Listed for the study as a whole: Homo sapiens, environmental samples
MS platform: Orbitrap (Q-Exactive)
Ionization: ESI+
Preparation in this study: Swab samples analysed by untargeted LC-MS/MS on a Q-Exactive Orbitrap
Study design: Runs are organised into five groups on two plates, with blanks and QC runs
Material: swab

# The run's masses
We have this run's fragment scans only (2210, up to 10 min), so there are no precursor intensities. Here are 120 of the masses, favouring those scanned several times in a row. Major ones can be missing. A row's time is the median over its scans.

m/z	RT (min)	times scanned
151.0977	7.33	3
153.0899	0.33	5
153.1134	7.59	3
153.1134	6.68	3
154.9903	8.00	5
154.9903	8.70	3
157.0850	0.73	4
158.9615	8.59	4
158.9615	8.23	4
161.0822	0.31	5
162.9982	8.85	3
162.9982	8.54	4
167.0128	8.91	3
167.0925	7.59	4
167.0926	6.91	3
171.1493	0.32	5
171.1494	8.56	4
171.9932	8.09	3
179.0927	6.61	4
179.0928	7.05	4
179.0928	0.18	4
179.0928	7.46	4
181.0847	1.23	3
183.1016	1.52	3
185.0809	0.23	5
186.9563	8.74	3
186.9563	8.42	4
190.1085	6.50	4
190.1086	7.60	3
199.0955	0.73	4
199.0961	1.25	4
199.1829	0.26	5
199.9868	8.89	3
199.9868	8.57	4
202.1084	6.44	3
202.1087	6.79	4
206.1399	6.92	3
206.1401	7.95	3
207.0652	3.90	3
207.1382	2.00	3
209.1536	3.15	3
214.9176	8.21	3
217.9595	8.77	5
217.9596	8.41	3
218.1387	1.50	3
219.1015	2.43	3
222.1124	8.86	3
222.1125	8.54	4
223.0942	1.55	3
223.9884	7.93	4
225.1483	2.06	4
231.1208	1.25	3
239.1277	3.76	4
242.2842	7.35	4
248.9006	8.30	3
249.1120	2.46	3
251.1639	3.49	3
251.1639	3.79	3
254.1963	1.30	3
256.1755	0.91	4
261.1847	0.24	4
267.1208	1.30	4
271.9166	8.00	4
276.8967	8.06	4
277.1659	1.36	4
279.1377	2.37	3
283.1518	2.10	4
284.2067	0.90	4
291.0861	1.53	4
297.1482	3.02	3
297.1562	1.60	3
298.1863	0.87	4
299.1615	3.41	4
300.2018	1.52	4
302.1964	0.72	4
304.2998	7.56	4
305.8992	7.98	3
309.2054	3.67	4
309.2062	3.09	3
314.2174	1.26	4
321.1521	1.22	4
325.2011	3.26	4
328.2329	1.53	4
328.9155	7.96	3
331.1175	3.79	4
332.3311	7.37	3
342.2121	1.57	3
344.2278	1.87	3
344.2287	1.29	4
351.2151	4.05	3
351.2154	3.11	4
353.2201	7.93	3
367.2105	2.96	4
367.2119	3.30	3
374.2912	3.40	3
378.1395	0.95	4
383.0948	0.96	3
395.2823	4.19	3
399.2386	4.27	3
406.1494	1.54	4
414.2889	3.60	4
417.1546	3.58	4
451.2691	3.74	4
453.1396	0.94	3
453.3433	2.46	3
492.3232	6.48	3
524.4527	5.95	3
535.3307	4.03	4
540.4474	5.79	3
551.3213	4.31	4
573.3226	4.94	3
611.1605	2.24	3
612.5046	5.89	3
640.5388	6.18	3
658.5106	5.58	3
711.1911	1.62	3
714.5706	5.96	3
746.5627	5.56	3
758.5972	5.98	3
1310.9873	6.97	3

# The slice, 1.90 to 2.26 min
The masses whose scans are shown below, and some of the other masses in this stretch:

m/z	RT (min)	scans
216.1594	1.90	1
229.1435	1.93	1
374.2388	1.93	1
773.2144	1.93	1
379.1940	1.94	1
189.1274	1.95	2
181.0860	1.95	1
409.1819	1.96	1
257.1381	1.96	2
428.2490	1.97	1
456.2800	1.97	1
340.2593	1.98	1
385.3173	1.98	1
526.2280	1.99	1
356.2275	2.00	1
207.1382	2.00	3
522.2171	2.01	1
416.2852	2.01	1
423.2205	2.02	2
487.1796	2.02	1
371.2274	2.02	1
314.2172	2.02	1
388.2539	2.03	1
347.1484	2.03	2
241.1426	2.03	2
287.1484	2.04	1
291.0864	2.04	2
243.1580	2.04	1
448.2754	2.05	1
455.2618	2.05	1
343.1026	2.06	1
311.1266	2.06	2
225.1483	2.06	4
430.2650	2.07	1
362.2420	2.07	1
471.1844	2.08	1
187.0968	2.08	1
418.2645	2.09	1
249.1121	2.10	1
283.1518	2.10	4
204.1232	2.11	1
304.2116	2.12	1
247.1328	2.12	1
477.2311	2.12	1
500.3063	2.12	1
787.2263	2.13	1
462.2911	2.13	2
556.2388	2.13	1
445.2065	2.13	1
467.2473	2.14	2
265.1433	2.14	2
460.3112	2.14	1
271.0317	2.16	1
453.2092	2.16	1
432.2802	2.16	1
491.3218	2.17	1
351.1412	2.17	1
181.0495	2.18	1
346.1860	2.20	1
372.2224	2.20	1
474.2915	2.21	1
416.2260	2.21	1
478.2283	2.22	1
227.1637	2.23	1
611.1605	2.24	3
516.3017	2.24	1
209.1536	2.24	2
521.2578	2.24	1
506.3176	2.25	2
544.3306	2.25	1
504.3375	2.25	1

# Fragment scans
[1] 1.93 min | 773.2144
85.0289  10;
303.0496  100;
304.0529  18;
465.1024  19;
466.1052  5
Tentatively CC1OC(OCC2OC(Oc3cc(O)c4c(=O)c(OC5OC(CO)C(O)C(O)C5O)c(-c5ccc(O)c(O)c5)oc4c3)C(O)C(O)C2O)C(O)C(O)C1O or a related isomer (C33H40O21, [M+H]+). Class: Flavonoids.
Annotated peaks:
  m/z 85.0289 C4H5O2+
  m/z 303.0496 C15H11O7+
  m/z 465.1024 C21H21O12+

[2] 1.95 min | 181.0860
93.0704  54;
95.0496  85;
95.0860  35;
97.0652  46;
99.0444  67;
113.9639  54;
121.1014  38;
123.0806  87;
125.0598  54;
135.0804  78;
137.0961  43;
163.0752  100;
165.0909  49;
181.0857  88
Composition C10H13O3+; not identified further.
Annotated peaks:
  m/z 93.0704 C7H9+ (loss of C3H4O3)
  m/z 95.0496 C6H7O+ (loss of C4H6O2)
  m/z 95.0860 C7H11+ (loss of C3H2O3)
  m/z 97.0652 C6H9O+ (loss of C4H4O2)
  m/z 99.0444 C5H7O2+ (loss of C5H6O)
  m/z 123.0806 C8H11O+ (loss of C2H2O2)
  m/z 125.0598 C7H9O2+ (loss of C3H4O)
  m/z 135.0804 C9H11O+ (loss of CH2O2)
  m/z 137.0961 C9H13O+ (loss of CO2)
  m/z 163.0752 C10H11O2+ (loss of H2O)
  m/z 181.0857 C10H13O3+ (precursor)

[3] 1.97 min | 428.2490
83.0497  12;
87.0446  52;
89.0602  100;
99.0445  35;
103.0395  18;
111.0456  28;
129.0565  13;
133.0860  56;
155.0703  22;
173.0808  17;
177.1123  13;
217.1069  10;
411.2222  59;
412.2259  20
Composition C18H38NO10+; not identified further.
Annotated peaks:
  m/z 83.0497 C5H7O+
  m/z 87.0446 C4H7O2+
  m/z 89.0602 C4H9O2+
  m/z 99.0445 C5H7O2+
  m/z 103.0395 C4H7O3+
  m/z 133.0860 C6H13O3+
  m/z 155.0703 C8H11O3+
  m/z 173.0808 C8H13O4+
  m/z 177.1123 C8H17O4+
  m/z 217.1069 C10H17O5+
  m/z 411.2222 C18H35O10+ (loss of NH3)

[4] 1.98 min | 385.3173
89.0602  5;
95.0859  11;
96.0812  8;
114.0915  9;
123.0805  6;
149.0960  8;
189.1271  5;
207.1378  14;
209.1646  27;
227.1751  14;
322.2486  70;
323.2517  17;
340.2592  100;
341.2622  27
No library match. Tentative formulas, best first: C20H41N4O3+, score 0.28. Neutral losses: C2H7N to 340.2592. Fragments with one fitting formula: 149.0960 C10H13O+, 123.0805 C8H11O+, 114.0915 C6H12NO+, 96.0812 C6H10N+, 95.0859 C7H11+, 89.0602 C4H9O2+.

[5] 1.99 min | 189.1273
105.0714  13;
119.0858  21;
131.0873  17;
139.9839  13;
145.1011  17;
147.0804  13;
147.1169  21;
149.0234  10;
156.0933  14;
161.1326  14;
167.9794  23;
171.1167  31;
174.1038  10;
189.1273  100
Composition C13H17O+; not identified further.
Annotated peaks:
  m/z 119.0858 C9H11+ (loss of C4H6O)
  m/z 145.1011 C11H13+ (loss of C2H4O)
  m/z 147.0804 C10H11O+ (loss of C3H6)
  m/z 147.1169 C11H15+ (loss of C2H2O)
  m/z 156.0933 C12H12+•
  m/z 161.1326 C12H17+ (loss of CO)
  m/z 171.1167 C13H15+ (loss of H2O)
  m/z 174.1038 C12H14O+•
  m/z 189.1273 C13H17O+ (precursor)

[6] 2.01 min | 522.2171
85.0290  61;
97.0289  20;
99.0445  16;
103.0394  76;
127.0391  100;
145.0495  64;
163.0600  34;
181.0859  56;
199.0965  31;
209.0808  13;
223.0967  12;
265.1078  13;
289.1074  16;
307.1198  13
C22H36NO13+; most likely C22H32O13 as [M+NH4]+. No structure assigned.
Annotated peaks:
  m/z 85.0290 C4H5O2+
  m/z 97.0289 C5H5O2+
  m/z 99.0445 C5H7O2+
  m/z 103.0394 C4H7O3+
  m/z 127.0391 C6H7O3+
  m/z 145.0495 C6H9O4+
  m/z 163.0600 C6H11O5+
  m/z 181.0859 C10H13O3+
  m/z 199.0965 C10H15O4+
  m/z 209.0808 C11H13O4+
  m/z 223.0967 C12H15O4+
  m/z 265.1078 C14H17O5+

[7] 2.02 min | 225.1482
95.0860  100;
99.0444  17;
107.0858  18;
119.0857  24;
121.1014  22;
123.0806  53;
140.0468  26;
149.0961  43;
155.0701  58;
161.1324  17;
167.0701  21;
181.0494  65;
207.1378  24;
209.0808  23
C13H21O3+; most likely C13H20O3 as [M+H]+. No structure assigned.
Annotated peaks:
  m/z 95.0860 C7H11+ (loss of C6H10O3)
  m/z 99.0444 C5H7O2+ (loss of C8H14O)
  m/z 107.0858 C8H11+ (loss of C5H10O3)
  m/z 119.0857 C9H11+ (loss of C4H10O3)
  m/z 121.1014 C9H13+ (loss of C4H8O3)
  m/z 123.0806 C8H11O+ (loss of C5H10O2)
  m/z 140.0468 C7H8O3+•
  m/z 149.0961 C10H13O+ (loss of C3H8O2)
  m/z 155.0701 C8H11O3+ (loss of C5H10)
  m/z 161.1324 C12H17+ (loss of CH2O2 + H2O)
  m/z 167.0701 C9H11O3+ (loss of C4H10)
  m/z 207.1378 C13H19O2+ (loss of H2O)

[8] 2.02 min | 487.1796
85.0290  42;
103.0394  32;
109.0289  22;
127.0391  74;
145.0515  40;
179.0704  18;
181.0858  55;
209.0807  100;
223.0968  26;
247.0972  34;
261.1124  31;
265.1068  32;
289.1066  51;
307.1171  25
Elutes with scan 6, and together they fit one molecule, C22H32O13, as [M+NH4]+ there and [M+H-H2O]+ here. The ion is then C22H31O12+.
Annotated peaks:
  m/z 85.0290 C4H5O2+
  m/z 103.0394 C4H7O3+
  m/z 109.0289 C6H5O2+
  m/z 127.0391 C6H7O3+
  m/z 179.0704 C10H11O3+
  m/z 181.0858 C10H13O3+
  m/z 209.0807 C11H13O4+
  m/z 223.0968 C12H15O4+
  m/z 247.0972 C14H15O4+
  m/z 261.1124 C15H17O4+
  m/z 265.1068 C14H17O5+
  m/z 289.1066 C16H17O5+ (loss of C6H14O7)
  m/z 307.1171 C16H19O6+ (loss of C6H12O6)

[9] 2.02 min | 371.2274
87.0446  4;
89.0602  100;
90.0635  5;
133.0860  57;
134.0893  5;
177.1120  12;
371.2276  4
Best structure, with high confidence: Octaethylene glycol, OCCOCCOCCOCCOCCOCCOCCOCCO (C16H34O9, [M+H]+). Class: Organooxygen compounds.
Possible structures for C16H34O9 [M+H]+ (probability):
  Octaethylene glycol, OCCOCCOCCOCCOCCOCCOCCOCCO: 0.92
  none of these: 0.08
Annotated peaks:
  m/z 87.0446 C4H7O2+
  m/z 89.0602 C4H9O2+
  m/z 133.0860 C6H13O3+
  m/z 177.1120 C8H17O4+ (loss of C8H18O5)
  m/z 371.2276 C16H35O9+ (precursor)

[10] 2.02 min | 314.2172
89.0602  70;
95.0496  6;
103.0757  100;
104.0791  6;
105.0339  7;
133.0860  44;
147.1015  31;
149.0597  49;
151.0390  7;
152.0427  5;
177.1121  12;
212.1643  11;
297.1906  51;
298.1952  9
[M+NH4]+ of C13H28O7, probably hexaethylene glycol monomethyl ether, COCCOCCOCCOCCOCCOCCO.
Possible structures for C13H28O7 [M+NH4]+ (probability):
  hexaethylene glycol monomethyl ether, COCCOCCOCCOCCOCCOCCO: 0.71
  none of these: 0.29
Annotated peaks:
  m/z 89.0602 C4H9O2+
  m/z 95.0496 C6H7O+
  m/z 103.0757 C5H11O2+
  m/z 105.0339 C7H5O+
  m/z 133.0860 C6H13O3+
  m/z 147.1015 C7H15O3+
  m/z 149.0597 C9H9O2+
  m/z 212.1643 C12H22NO2+
  m/z 297.1906 C13H29O7+ (loss of NH3)

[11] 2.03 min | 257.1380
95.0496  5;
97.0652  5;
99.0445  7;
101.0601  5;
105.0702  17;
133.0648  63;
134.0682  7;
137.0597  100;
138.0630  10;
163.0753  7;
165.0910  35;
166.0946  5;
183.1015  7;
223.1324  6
C13H21O5+; most likely C13H20O5 as [M+H]+. No structure assigned.
Possible structures for C13H20O5 [M+H]+ (probability):
  2-[4-(3-Hydroxypropyl)-2-methoxyphenoxy]-1,3-propanediol, COc1cc(CCCO)ccc1OC(CO)CO: 0.18
  none of these: 0.82
Annotated peaks:
  m/z 95.0496 C6H7O+ (loss of C7H14O4)
  m/z 97.0652 C6H9O+ (loss of C7H12O4)
  m/z 99.0445 C5H7O2+ (loss of C8H14O3)
  m/z 101.0601 C5H9O2+ (loss of C8H12O3)
  m/z 105.0702 C8H9+ (loss of C5H12O5)
  m/z 133.0648 C9H9O+
  m/z 137.0597 C8H9O2+ (loss of C5H12O3)
  m/z 163.0753 C10H11O2+
  m/z 165.0910 C10H13O2+ (loss of C3H8O3)
  m/z 183.1015 C10H15O3+ (loss of C3H6O2)

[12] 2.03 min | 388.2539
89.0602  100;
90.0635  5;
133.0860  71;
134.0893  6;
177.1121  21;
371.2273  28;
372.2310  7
Elutes with scan 9, and together they fit one molecule, C16H34O9, as [M+H]+ there and [M+NH4]+ here. Best structure, with high confidence: Octaethylene glycol, OCCOCCOCCOCCOCCOCCOCCOCCO (C16H34O9, [M+NH4]+). Class: Organooxygen compounds.
Possible structures for C16H34O9 [M+NH4]+ (probability):
  Octaethylene glycol, OCCOCCOCCOCCOCCOCCOCCOCCO: 0.90
  none of these: 0.10
Annotated peaks:
  m/z 89.0602 C4H9O2+
  m/z 133.0860 C6H13O3+
  m/z 177.1121 C8H17O4+
  m/z 371.2273 C16H35O9+ (loss of NH3)

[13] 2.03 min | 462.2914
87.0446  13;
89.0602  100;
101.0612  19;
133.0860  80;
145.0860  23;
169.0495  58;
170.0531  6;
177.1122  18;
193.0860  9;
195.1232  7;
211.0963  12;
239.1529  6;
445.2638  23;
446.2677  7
C19H44NO11+; most likely C19H40O11 as [M+NH4]+. No structure assigned. Class: Glycerolipids.
Annotated peaks:
  m/z 87.0446 C4H7O2+
  m/z 89.0602 C4H9O2+
  m/z 133.0860 C6H13O3+
  m/z 145.0860 C7H13O3+
  m/z 169.0495 C8H9O4+
  m/z 177.1122 C8H17O4+
  m/z 193.0860 C11H13O3+
  m/z 195.1232 C8H19O5+
  m/z 211.0963 C11H15O4+
  m/z 445.2638 C19H41O11+ (loss of NH3)

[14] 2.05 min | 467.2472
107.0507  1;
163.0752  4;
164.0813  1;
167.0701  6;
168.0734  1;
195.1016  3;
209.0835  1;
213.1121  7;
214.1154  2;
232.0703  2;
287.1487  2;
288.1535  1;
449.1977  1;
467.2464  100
Comes out with scan 13, and the two masses fit one molecule, C19H40O11, as [M+NH4]+ there and [M+Na]+ here. So this ion is probably C19H40NaO11+.
Annotated peaks:
  m/z 163.0752 C10H11O2+
  m/z 167.0701 C9H11O3+
  m/z 195.1016 C11H15O3+
  m/z 213.1121 C11H17O4+
  m/z 467.2464 C19H40NaO11+ (precursor)

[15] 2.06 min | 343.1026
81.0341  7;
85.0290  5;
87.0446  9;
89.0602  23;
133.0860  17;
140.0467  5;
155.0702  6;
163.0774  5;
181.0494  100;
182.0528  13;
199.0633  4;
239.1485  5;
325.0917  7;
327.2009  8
Tentatively COc1cc(C(=O)OCC2OC(O)C(O)C(O)C2O)cc(OC)c1O or a related isomer (C15H20O10, [M+H-H2O]+).
Possible structures for C15H20O10 [M+H-H2O]+ (probability):
  COc1cc(C(=O)OCC2OC(O)C(O)C(O)C2O)cc(OC)c1O: 0.38
  Benzoic acid + 1O, 2MeO, O-Hex, COc1cc(C(=O)OC2OC(CO)C(O)C(O)C2O)cc(OC)c1O: 0.09
  none of these: 0.53
Annotated peaks:
  m/z 81.0341 C5H5O+
  m/z 85.0290 C4H5O2+
  m/z 87.0446 C4H7O2+
  m/z 89.0602 C4H9O2+
  m/z 133.0860 C6H13O3+
  m/z 155.0702 C8H11O3+ (loss of C7H8O6)
  m/z 181.0494 C9H9O4+ (loss of C6H10O5)
  m/z 325.0917 C15H17O8+ (loss of H2O)

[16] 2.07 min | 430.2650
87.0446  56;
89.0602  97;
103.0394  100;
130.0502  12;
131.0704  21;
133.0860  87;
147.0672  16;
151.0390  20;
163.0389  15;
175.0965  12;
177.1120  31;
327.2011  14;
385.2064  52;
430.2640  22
C18H40NO10+; most likely C18H36O10 as [M+NH4]+. No structure assigned.
Possible structures for C18H36O10 [M+NH4]+ (probability):
  CCOC(=O)COCCOCCOCCOCCOCCOCCOCCO: 0.35
  COC(=O)CCOCCOCCOCCOCCOCCOCCOCCO: 0.13
  none of these: 0.52
Annotated peaks:
  m/z 87.0446 C4H7O2+
  m/z 89.0602 C4H9O2+
  m/z 103.0394 C4H7O3+
  m/z 131.0704 C6H11O3+
  m/z 133.0860 C6H13O3+
  m/z 151.0390 C8H7O3+
  m/z 163.0389 C9H7O3+
  m/z 175.0965 C8H15O4+
  m/z 177.1120 C8H17O4+
  m/z 327.2011 C14H31O8+ (loss of C4H9NO2)
  m/z 385.2064 C16H33O10+ (loss of C2H7N)
  m/z 430.2640 C18H40NO10+ (precursor)

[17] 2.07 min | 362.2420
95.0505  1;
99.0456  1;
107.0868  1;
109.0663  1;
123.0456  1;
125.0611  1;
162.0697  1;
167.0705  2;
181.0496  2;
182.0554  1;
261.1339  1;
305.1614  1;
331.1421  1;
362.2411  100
Best ion formula, uncertain: C18H33N3NaO3+. Another ion of the same compound would help confirm this.

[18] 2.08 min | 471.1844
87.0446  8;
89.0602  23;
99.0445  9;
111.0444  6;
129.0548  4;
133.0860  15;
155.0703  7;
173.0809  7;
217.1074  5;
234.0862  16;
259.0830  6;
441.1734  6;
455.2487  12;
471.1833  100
C20H32NaO11+; most likely C20H32O11 as [M+Na]+. No structure assigned.
Annotated peaks:
  m/z 87.0446 C4H7O2+
  m/z 89.0602 C4H9O2+
  m/z 99.0445 C5H7O2+
  m/z 111.0444 C6H7O2+
  m/z 129.0548 C6H9O3+
  m/z 133.0860 C6H13O3+
  m/z 155.0703 C8H11O3+
  m/z 173.0809 C8H13O4+
  m/z 217.1074 C10H17O5+
  m/z 234.0862 C11H15NaO4+•
  m/z 441.1734 C19H30NaO10+ (loss of CH2O)
  m/z 471.1833 C20H32NaO11+ (precursor)

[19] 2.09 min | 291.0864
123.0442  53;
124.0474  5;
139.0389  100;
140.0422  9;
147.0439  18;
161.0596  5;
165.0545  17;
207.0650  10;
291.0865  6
[M+H]+ of epicatechin (C15H14O6); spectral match. Oc1cc(O)c2c(c1)OC(c1ccc(O)c(O)c1)C(O)C2 The isomer 3`,4,4`,5,7-Pentahydroxyflavan (Oc1cc(O)c2c(c1)OC(c1ccc(O)c(O)c1)CC2O) fits about as well. Class: Phenylpropanoids and polyketides > Flavonoids.
Annotated peaks:
  m/z 123.0442 C7H7O2+ (loss of C8H8O4)
  m/z 139.0389 C7H7O3+ (loss of C8H8O3)
  m/z 147.0439 C9H7O2+ (loss of C6H8O4)
  m/z 161.0596 C10H9O2+ (loss of C5H6O4)
  m/z 165.0545 C9H9O3+ (loss of C6H6O3)
  m/z 207.0650 C11H11O4+ (loss of C4H4O2)
  m/z 291.0865 C15H15O6+ (precursor)

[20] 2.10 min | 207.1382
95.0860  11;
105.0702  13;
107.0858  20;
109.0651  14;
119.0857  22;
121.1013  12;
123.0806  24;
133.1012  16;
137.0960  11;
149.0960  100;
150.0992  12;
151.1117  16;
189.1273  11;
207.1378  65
Appears at about the same time as scan 7, and the two masses fit one molecule, C13H20O3, as [M+H]+ there and [M+H-H2O]+ here. That would make the ion C13H19O2+.
Annotated peaks:
  m/z 95.0860 C7H11+ (loss of C6H8O2)
  m/z 105.0702 C8H9+ (loss of C5H10O2)
  m/z 107.0858 C8H11+ (loss of C5H8O2)
  m/z 109.0651 C7H9O+ (loss of C6H10O)
  m/z 119.0857 C9H11+ (loss of C4H8O2)
  m/z 121.1013 C9H13+ (loss of C4H6O2)
  m/z 123.0806 C8H11O+ (loss of C5H8O)
  m/z 133.1012 C10H13+ (loss of C3H6O2)
  m/z 137.0960 C9H13O+ (loss of C4H6O)
  m/z 149.0960 C10H13O+ (loss of C3H6O)
  m/z 151.1117 C10H15O+ (loss of C3H4O)
  m/z 189.1273 C13H17O+ (loss of H2O)
  m/z 207.1378 C13H19O2+ (precursor)

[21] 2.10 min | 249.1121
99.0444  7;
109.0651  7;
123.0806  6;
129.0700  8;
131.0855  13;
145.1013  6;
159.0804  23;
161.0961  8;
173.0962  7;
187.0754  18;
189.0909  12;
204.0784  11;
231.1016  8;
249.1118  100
Composition C14H17O4+; not identified further.
Annotated peaks:
  m/z 99.0444 C5H7O2+ (loss of C9H10O2)
  m/z 109.0651 C7H9O+ (loss of C7H8O3)
  m/z 123.0806 C8H11O+ (loss of C6H6O3)
  m/z 129.0700 C10H9+ (loss of C4H8O4)
  m/z 131.0855 C10H11+ (loss of C4H6O4)
  m/z 145.1013 C11H13+ (loss of C3H4O4)
  m/z 159.0804 C11H11O+ (loss of C3H6O3)
  m/z 161.0961 C11H13O+ (loss of C3H4O3)
  m/z 173.0962 C12H13O+ (loss of C2H4O3)
  m/z 187.0754 C12H11O2+ (loss of C2H6O2)
  m/z 189.0909 C12H13O2+ (loss of C2H4O2)
  m/z 204.0784 C12H12O3+•
  m/z 231.1016 C14H15O3+ (loss of H2O)
  m/z 249.1118 C14H17O4+ (precursor)

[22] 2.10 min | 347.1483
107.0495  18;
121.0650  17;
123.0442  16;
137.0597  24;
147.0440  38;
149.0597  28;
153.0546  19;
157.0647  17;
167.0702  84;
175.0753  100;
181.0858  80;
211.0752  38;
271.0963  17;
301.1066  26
Composition C19H23O6+; not identified further.
Annotated peaks:
  m/z 107.0495 C7H7O+
  m/z 121.0650 C8H9O+
  m/z 123.0442 C7H7O2+
  m/z 137.0597 C8H9O2+
  m/z 147.0440 C9H7O2+
  m/z 149.0597 C9H9O2+ (loss of C10H14O4)
  m/z 153.0546 C8H9O3+ (loss of C11H14O3)
  m/z 157.0647 C11H9O+ (loss of C8H14O5)
  m/z 167.0702 C9H11O3+ (loss of C10H12O3)
  m/z 175.0753 C11H11O2+ (loss of C8H12O4)
  m/z 181.0858 C10H13O3+ (loss of C9H10O3)
  m/z 211.0752 C14H11O2+ (loss of C5H12O4)
  m/z 271.0963 C16H15O4+ (loss of C3H8O2)
  m/z 301.1066 C17H17O5+ (loss of C2H6O)

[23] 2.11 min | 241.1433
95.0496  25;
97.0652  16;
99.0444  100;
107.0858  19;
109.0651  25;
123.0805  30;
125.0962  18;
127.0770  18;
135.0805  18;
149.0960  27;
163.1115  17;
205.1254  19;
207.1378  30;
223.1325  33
C13H21O4+; most likely C13H20O4 as [M+H]+. No structure assigned.
Annotated peaks:
  m/z 95.0496 C6H7O+ (loss of C7H14O3)
  m/z 97.0652 C6H9O+ (loss of C7H12O3)
  m/z 99.0444 C5H7O2+ (loss of C8H14O2)
  m/z 107.0858 C8H11+ (loss of C5H10O4)
  m/z 109.0651 C7H9O+ (loss of C6H12O3)
  m/z 123.0805 C8H11O+ (loss of C5H10O3)
  m/z 125.0962 C8H13O+ (loss of C5H8O3)
  m/z 135.0805 C9H11O+ (loss of C4H10O3)
  m/z 149.0960 C10H13O+ (loss of C3H8O3)
  m/z 163.1115 C11H15O+ (loss of C2H6O3)
  m/z 223.1325 C13H19O3+ (loss of H2O)

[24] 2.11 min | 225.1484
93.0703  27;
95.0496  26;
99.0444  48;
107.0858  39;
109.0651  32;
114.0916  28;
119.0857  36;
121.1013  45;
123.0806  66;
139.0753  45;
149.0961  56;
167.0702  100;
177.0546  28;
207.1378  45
Composition C13H21O3+; not identified further.
Annotated peaks:
  m/z 93.0703 C7H9+ (loss of C6H12O3)
  m/z 95.0496 C6H7O+ (loss of C7H14O2)
  m/z 99.0444 C5H7O2+ (loss of C8H14O)
  m/z 107.0858 C8H11+ (loss of C5H10O3)
  m/z 109.0651 C7H9O+ (loss of C6H12O2)
  m/z 119.0857 C9H11+ (loss of C4H10O3)
  m/z 121.1013 C9H13+ (loss of C4H8O3)
  m/z 123.0806 C8H11O+ (loss of C5H10O2)
  m/z 139.0753 C8H11O2+ (loss of C5H10O)
  m/z 149.0961 C10H13O+ (loss of C3H8O2)
  m/z 167.0702 C9H11O3+ (loss of C4H10)
  m/z 207.1378 C13H19O2+ (loss of H2O)

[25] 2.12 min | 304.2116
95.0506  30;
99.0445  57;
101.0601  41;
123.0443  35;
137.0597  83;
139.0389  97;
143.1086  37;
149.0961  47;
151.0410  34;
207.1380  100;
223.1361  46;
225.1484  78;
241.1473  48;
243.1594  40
Best ion formula, uncertain: C15H30NO5+. This scan alone may not settle the call.

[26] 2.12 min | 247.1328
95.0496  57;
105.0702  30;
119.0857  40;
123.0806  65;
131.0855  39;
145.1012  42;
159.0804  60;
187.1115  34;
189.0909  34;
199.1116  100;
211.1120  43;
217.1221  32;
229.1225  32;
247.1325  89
Composition C15H19O3+; not identified further.
Annotated peaks:
  m/z 95.0496 C6H7O+ (loss of C9H12O2)
  m/z 105.0702 C8H9+ (loss of C7H10O3)
  m/z 119.0857 C9H11+ (loss of C6H8O3)
  m/z 123.0806 C8H11O+ (loss of C7H8O2)
  m/z 131.0855 C10H11+ (loss of C5H8O3)
  m/z 145.1012 C11H13+ (loss of C4H6O3)
  m/z 159.0804 C11H11O+ (loss of C4H8O2)
  m/z 187.1115 C13H15O+ (loss of C2H4O2)
  m/z 189.0909 C12H13O2+ (loss of C3H6O)
  m/z 199.1116 C14H15O+ (loss of CH4O2)
  m/z 211.1120 C15H15O+ (loss of 2 H2O)
  m/z 217.1221 C14H17O2+ (loss of CH2O)
  m/z 229.1225 C15H17O2+ (loss of H2O)
  m/z 247.1325 C15H19O3+ (precursor)

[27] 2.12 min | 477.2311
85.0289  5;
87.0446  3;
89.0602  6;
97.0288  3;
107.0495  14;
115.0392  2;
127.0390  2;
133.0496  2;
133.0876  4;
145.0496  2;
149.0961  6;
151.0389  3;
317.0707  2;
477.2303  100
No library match. Formula: undetermined. Fragments with one fitting formula: 149.0961 C10H13O+, 145.0496 C6H9O4+, 127.0390 C6H7O3+, 115.0392 C5H7O3+, 107.0495 C7H7O+, 97.0288 C5H5O2+, 89.0602 C4H9O2+, 87.0446 C4H7O2+, 85.0289 C4H5O2+.

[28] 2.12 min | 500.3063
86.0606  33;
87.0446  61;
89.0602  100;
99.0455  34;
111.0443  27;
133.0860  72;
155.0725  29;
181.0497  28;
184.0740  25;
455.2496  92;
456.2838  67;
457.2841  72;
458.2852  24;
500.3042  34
Best ion formula, uncertain: C22H46NO11+. Another ion of the same compound would help confirm this.
Annotated peaks:
  m/z 86.0606 C4H8NO+
  m/z 87.0446 C4H7O2+
  m/z 89.0602 C4H9O2+
  m/z 111.0443 C6H7O2+
  m/z 133.0860 C6H13O3+
  m/z 155.0725 C11H9N+•
  m/z 181.0497 C9H9O4+
  m/z 455.2496 C20H39O11+ (loss of C2H7N)
  m/z 500.3042 C22H46NO11+ (precursor)

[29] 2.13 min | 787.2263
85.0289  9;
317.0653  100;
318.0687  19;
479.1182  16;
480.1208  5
Composition C34H43O21+; not identified further. Class: Flavonoids.
Possible structures (probability):
  COc1cc(-c2oc3cc(OC4OC(COC5OC(C)C(O)C(O)C5O)C(O)C(O)C4O)cc(O)c3c(=O)c2OC2OC(CO)C(O)C(O)C2O)ccc1O as [M+H]+: 0.12
  COc1cc(-c2oc3cc(OC4OC(CO)C(O)C(O)C4O)cc(O)c3c(=O)c2OC2OC(COC3OC(C)C(O)C(O)C3O)C(O)C(O)C2O)ccc1O as [M+H]+: 0.08
  COc1ccc(-c2oc3cc(OC4OC(CO)C(O)C(O)C4O)cc(O)c3c(=O)c2OC2OC(COC3OC(C)C(O)C(O)C3O)C(O)C(O)C2O)cc1O as [M+H]+: 0.07
  COc1cc(-c2[o+]c3cc(O)cc(OC4OC(CO)C(O)C(O)C4O)c3cc2OC2OC(COC3OC(C)C(O)C(O)C3O)C(O)C(O)C2O)cc(O)c1O as [M]+: 0.07
  none of these: 0.66
Annotated peaks:
  m/z 85.0289 C4H5O2+
  m/z 317.0653 C16H13O7+
  m/z 479.1182 C22H23O12+

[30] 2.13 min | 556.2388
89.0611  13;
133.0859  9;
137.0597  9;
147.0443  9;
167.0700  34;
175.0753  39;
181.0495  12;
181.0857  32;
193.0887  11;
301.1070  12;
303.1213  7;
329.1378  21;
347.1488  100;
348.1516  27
C26H38NO12+; most likely C26H34O12 as [M+NH4]+. No structure assigned. Class: 2-arylbenzofuran flavonoids.
Annotated peaks:
  m/z 133.0859 C6H13O3+
  m/z 137.0597 C8H9O2+
  m/z 147.0443 C9H7O2+
  m/z 167.0700 C9H11O3+
  m/z 175.0753 C11H11O2+
  m/z 181.0495 C9H9O4+
  m/z 181.0857 C10H13O3+
  m/z 193.0887 C14H11N+•
  m/z 301.1070 C17H17O5+
  m/z 329.1378 C19H21O5+
  m/z 347.1488 C19H23O6+

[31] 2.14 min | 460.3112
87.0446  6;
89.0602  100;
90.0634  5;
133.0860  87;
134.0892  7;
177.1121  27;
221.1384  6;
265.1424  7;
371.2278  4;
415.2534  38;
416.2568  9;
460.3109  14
Tentatively PEG-10EO, CCOCCOCCOCCOCCOCCOCCOCCOCCOCCO (C20H42O10, [M+NH4]+). Class: Organooxygen compounds.
Possible structures for C20H42O10 [M+NH4]+ (probability):
  PEG-10EO, CCOCCOCCOCCOCCOCCOCCOCCOCCOCCO: 0.55
  none of these: 0.45
Annotated peaks:
  m/z 87.0446 C4H7O2+
  m/z 89.0602 C4H9O2+
  m/z 133.0860 C6H13O3+
  m/z 177.1121 C8H17O4+
  m/z 221.1384 C10H21O5+
  m/z 371.2278 C16H35O9+ (loss of C4H11NO)
  m/z 415.2534 C18H39O10+ (loss of C2H7N)
  m/z 460.3109 C20H46NO10+ (precursor)

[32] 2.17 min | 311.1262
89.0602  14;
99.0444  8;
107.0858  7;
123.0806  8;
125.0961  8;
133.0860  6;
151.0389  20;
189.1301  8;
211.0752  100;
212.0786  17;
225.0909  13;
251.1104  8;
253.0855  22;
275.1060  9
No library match. Tentative formulas, best first: C11H23N2O6S+, score 0.14. Fragments with one fitting formula: 133.0860 C6H13O3+, 125.0961 C8H13O+, 123.0806 C8H11O+, 107.0858 C8H11+, 99.0444 C5H7O2+, 89.0602 C4H9O2+.

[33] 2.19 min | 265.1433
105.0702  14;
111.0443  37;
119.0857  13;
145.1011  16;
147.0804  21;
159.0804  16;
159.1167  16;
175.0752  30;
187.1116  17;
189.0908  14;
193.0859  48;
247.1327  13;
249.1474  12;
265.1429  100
Composition C15H21O4+; not identified further.
Annotated peaks:
  m/z 105.0702 C8H9+ (loss of C7H12O4)
  m/z 111.0443 C6H7O2+ (loss of C9H14O2)
  m/z 119.0857 C9H11+ (loss of C6H10O4)
  m/z 145.1011 C11H13+ (loss of C4H8O4)
  m/z 147.0804 C10H11O+ (loss of C5H10O3)
  m/z 159.0804 C11H11O+ (loss of C4H10O3)
  m/z 159.1167 C12H15+ (loss of C3H6O4)
  m/z 175.0752 C11H11O2+ (loss of C4H10O2)
  m/z 187.1116 C13H15O+ (loss of C2H6O3)
  m/z 189.0908 C12H13O2+ (loss of C3H8O2)
  m/z 193.0859 C11H13O3+ (loss of C4H8O)
  m/z 247.1327 C15H19O3+ (loss of H2O)
  m/z 265.1429 C15H21O4+ (precursor)

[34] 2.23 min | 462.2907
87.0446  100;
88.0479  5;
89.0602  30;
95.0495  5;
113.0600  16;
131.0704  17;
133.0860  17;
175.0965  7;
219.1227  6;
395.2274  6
C19H44NO11+; most likely C19H40O11 as [M+NH4]+. No structure assigned. Class: Organooxygen compounds.
Possible structures for C19H40O11 [M+NH4]+ (probability):
  COC(O)COCCOCCOCCOCCOCCOCCOCCOCCO: 0.18
  OCCOCCOCCOCCOCCOCCOCCOCCOCCOCO: 0.05
  none of these: 0.77
Annotated peaks:
  m/z 87.0446 C4H7O2+
  m/z 89.0602 C4H9O2+
  m/z 95.0495 C6H7O+
  m/z 113.0600 C6H9O2+
  m/z 131.0704 C6H11O3+
  m/z 133.0860 C6H13O3+
  m/z 175.0965 C8H15O4+
  m/z 219.1227 C10H19O5+
  m/z 395.2274 C18H35O9+

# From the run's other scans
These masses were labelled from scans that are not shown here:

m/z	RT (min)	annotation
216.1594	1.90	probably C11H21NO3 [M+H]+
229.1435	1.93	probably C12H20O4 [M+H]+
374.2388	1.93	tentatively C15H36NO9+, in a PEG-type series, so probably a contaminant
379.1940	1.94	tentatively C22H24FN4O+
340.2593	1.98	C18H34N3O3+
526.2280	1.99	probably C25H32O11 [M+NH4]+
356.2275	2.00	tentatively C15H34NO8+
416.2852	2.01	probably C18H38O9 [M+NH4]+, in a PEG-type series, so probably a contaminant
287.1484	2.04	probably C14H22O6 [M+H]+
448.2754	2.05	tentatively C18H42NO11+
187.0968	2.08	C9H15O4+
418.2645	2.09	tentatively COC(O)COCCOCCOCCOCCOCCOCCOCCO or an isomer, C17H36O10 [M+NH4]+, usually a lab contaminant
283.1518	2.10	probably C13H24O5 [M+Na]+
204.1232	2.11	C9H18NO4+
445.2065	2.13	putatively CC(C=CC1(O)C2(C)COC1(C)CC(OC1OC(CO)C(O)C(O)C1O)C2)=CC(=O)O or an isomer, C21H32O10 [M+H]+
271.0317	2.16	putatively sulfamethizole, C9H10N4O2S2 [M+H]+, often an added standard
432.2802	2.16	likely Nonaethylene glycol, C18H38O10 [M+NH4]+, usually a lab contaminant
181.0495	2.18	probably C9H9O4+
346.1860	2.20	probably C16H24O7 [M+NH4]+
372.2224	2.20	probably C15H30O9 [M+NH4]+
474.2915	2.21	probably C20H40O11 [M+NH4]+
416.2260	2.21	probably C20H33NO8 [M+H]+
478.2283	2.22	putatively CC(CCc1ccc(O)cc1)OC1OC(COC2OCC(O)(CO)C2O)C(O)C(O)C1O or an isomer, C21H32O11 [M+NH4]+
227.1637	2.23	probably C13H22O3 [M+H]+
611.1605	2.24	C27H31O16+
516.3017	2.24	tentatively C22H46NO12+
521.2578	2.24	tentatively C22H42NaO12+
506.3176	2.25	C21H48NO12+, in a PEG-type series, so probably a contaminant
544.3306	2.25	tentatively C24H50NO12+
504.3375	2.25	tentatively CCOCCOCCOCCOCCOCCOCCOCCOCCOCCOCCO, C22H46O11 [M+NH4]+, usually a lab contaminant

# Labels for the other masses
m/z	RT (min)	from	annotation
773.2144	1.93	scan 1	tentatively CC1OC(OCC2OC(Oc3cc(O)c4c(=O)c(OC5OC(CO)C(O)C(O)C5O)c(-c5ccc(O)c(O)c5)oc4c3)C(O)C(O)C2O)C(O)C(O)C1O or an isomer, C33H40O21 [M+H]+
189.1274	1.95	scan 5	C13H17O+
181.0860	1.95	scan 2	C10H13O3+
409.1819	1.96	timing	probably [M+K]+ of the molecule that gives 371.2274 (Octaethylene glycol), usually a lab contaminant
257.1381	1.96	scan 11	probably C13H20O5 [M+H]+
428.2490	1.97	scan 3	C18H38NO10+
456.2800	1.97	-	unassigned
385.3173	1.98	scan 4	unassigned
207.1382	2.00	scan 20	C13H19O2+
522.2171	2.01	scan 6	probably C22H32O13 [M+NH4]+
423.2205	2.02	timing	probably [M+Na]+ of the molecule that gives 418.2645 (tentatively COC(O)COCCOCCOCCOCCOCCOCCOCCO or an isomer), usually a lab contaminant
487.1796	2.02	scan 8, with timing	probably [M+H-H2O]+ of the molecule that gives 522.2171 (C22H32O13)
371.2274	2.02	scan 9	Octaethylene glycol, C16H34O9 [M+H]+, usually a lab contaminant
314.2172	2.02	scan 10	likely hexaethylene glycol monomethyl ether, C13H28O7 [M+NH4]+, usually a lab contaminant
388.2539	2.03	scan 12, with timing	probably [M+NH4]+ of the molecule that gives 371.2274 (Octaethylene glycol), usually a lab contaminant
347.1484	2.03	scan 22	C19H23O6+
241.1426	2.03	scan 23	probably C13H20O4 [M+H]+
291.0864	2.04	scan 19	putatively epicatechin or an isomer, C15H14O6 [M+H]+
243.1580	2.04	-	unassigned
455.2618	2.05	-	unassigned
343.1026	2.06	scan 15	tentatively COc1cc(C(=O)OCC2OC(O)C(O)C(O)C2O)cc(OC)c1O or an isomer, C15H20O10 [M+H-H2O]+
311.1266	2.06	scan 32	unassigned
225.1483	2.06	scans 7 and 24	probably C13H20O3 [M+H]+
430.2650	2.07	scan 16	probably C18H36O10 [M+NH4]+
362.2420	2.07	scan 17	tentatively C18H33N3NaO3+
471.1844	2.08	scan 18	probably C20H32O11 [M+Na]+
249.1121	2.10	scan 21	C14H17O4+
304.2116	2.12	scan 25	tentatively C15H30NO5+
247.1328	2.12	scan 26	C15H19O3+
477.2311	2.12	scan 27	unassigned
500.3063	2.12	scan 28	tentatively C22H46NO11+
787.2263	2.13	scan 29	C34H43O21+
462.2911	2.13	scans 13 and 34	probably C19H40O11 [M+NH4]+, in a PEG-type series, so probably a contaminant
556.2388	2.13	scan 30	probably C26H34O12 [M+NH4]+
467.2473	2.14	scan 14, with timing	probably [M+Na]+ of the molecule that gives 462.2911 (C19H40O11), in a PEG-type series, so probably a contaminant
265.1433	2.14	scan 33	C15H21O4+
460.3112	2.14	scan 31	tentatively PEG-10EO, C20H42O10 [M+NH4]+, usually a lab contaminant
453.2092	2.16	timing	probably [M+K]+ of the molecule that gives 432.2802 (likely Nonaethylene glycol), usually a lab contaminant
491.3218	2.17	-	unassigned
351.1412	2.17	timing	probably [M+Na]+ of the molecule that gives 346.1860 (C16H24O7)
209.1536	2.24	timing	probably [M+H-H2O]+ of the molecule that gives 227.1637 (C13H22O3)

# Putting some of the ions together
- At 2.01 min, 2 masses probably come from one molecule, C22H32O13: 522.2171 [M+NH4]+ and 487.1796 [M+H-H2O]+.
- At 2.02 min, 3 masses probably come from one molecule, Octaethylene glycol (C16H34O9), usually a lab contaminant: 371.2274 [M+H]+, 388.2539 [M+NH4]+ and 409.1819 [M+K]+.
- At 2.09 min, 2 masses probably come from one molecule, tentatively COC(O)COCCOCCOCCOCCOCCOCCOCCO or an isomer (C17H36O10), usually a lab contaminant: 418.2645 [M+NH4]+ and 423.2205 [M+Na]+.
- At 2.13 min, 2 masses probably come from one molecule, C19H40O11, in a PEG-type series, so probably a contaminant: 462.2911 [M+NH4]+ and 467.2473 [M+Na]+.
- At 2.16 min, 2 masses probably come from one molecule, likely Nonaethylene glycol (C18H38O10), usually a lab contaminant: 432.2802 [M+NH4]+ and 453.2092 [M+K]+.
- At 2.20 min, 2 masses probably come from one molecule, C16H24O7: 346.1860 [M+NH4]+ and 351.1412 [M+Na]+.
- At 2.23 min, 2 masses probably come from one molecule, C13H22O3: 227.1637 [M+H]+ and 209.1536 [M+H-H2O]+.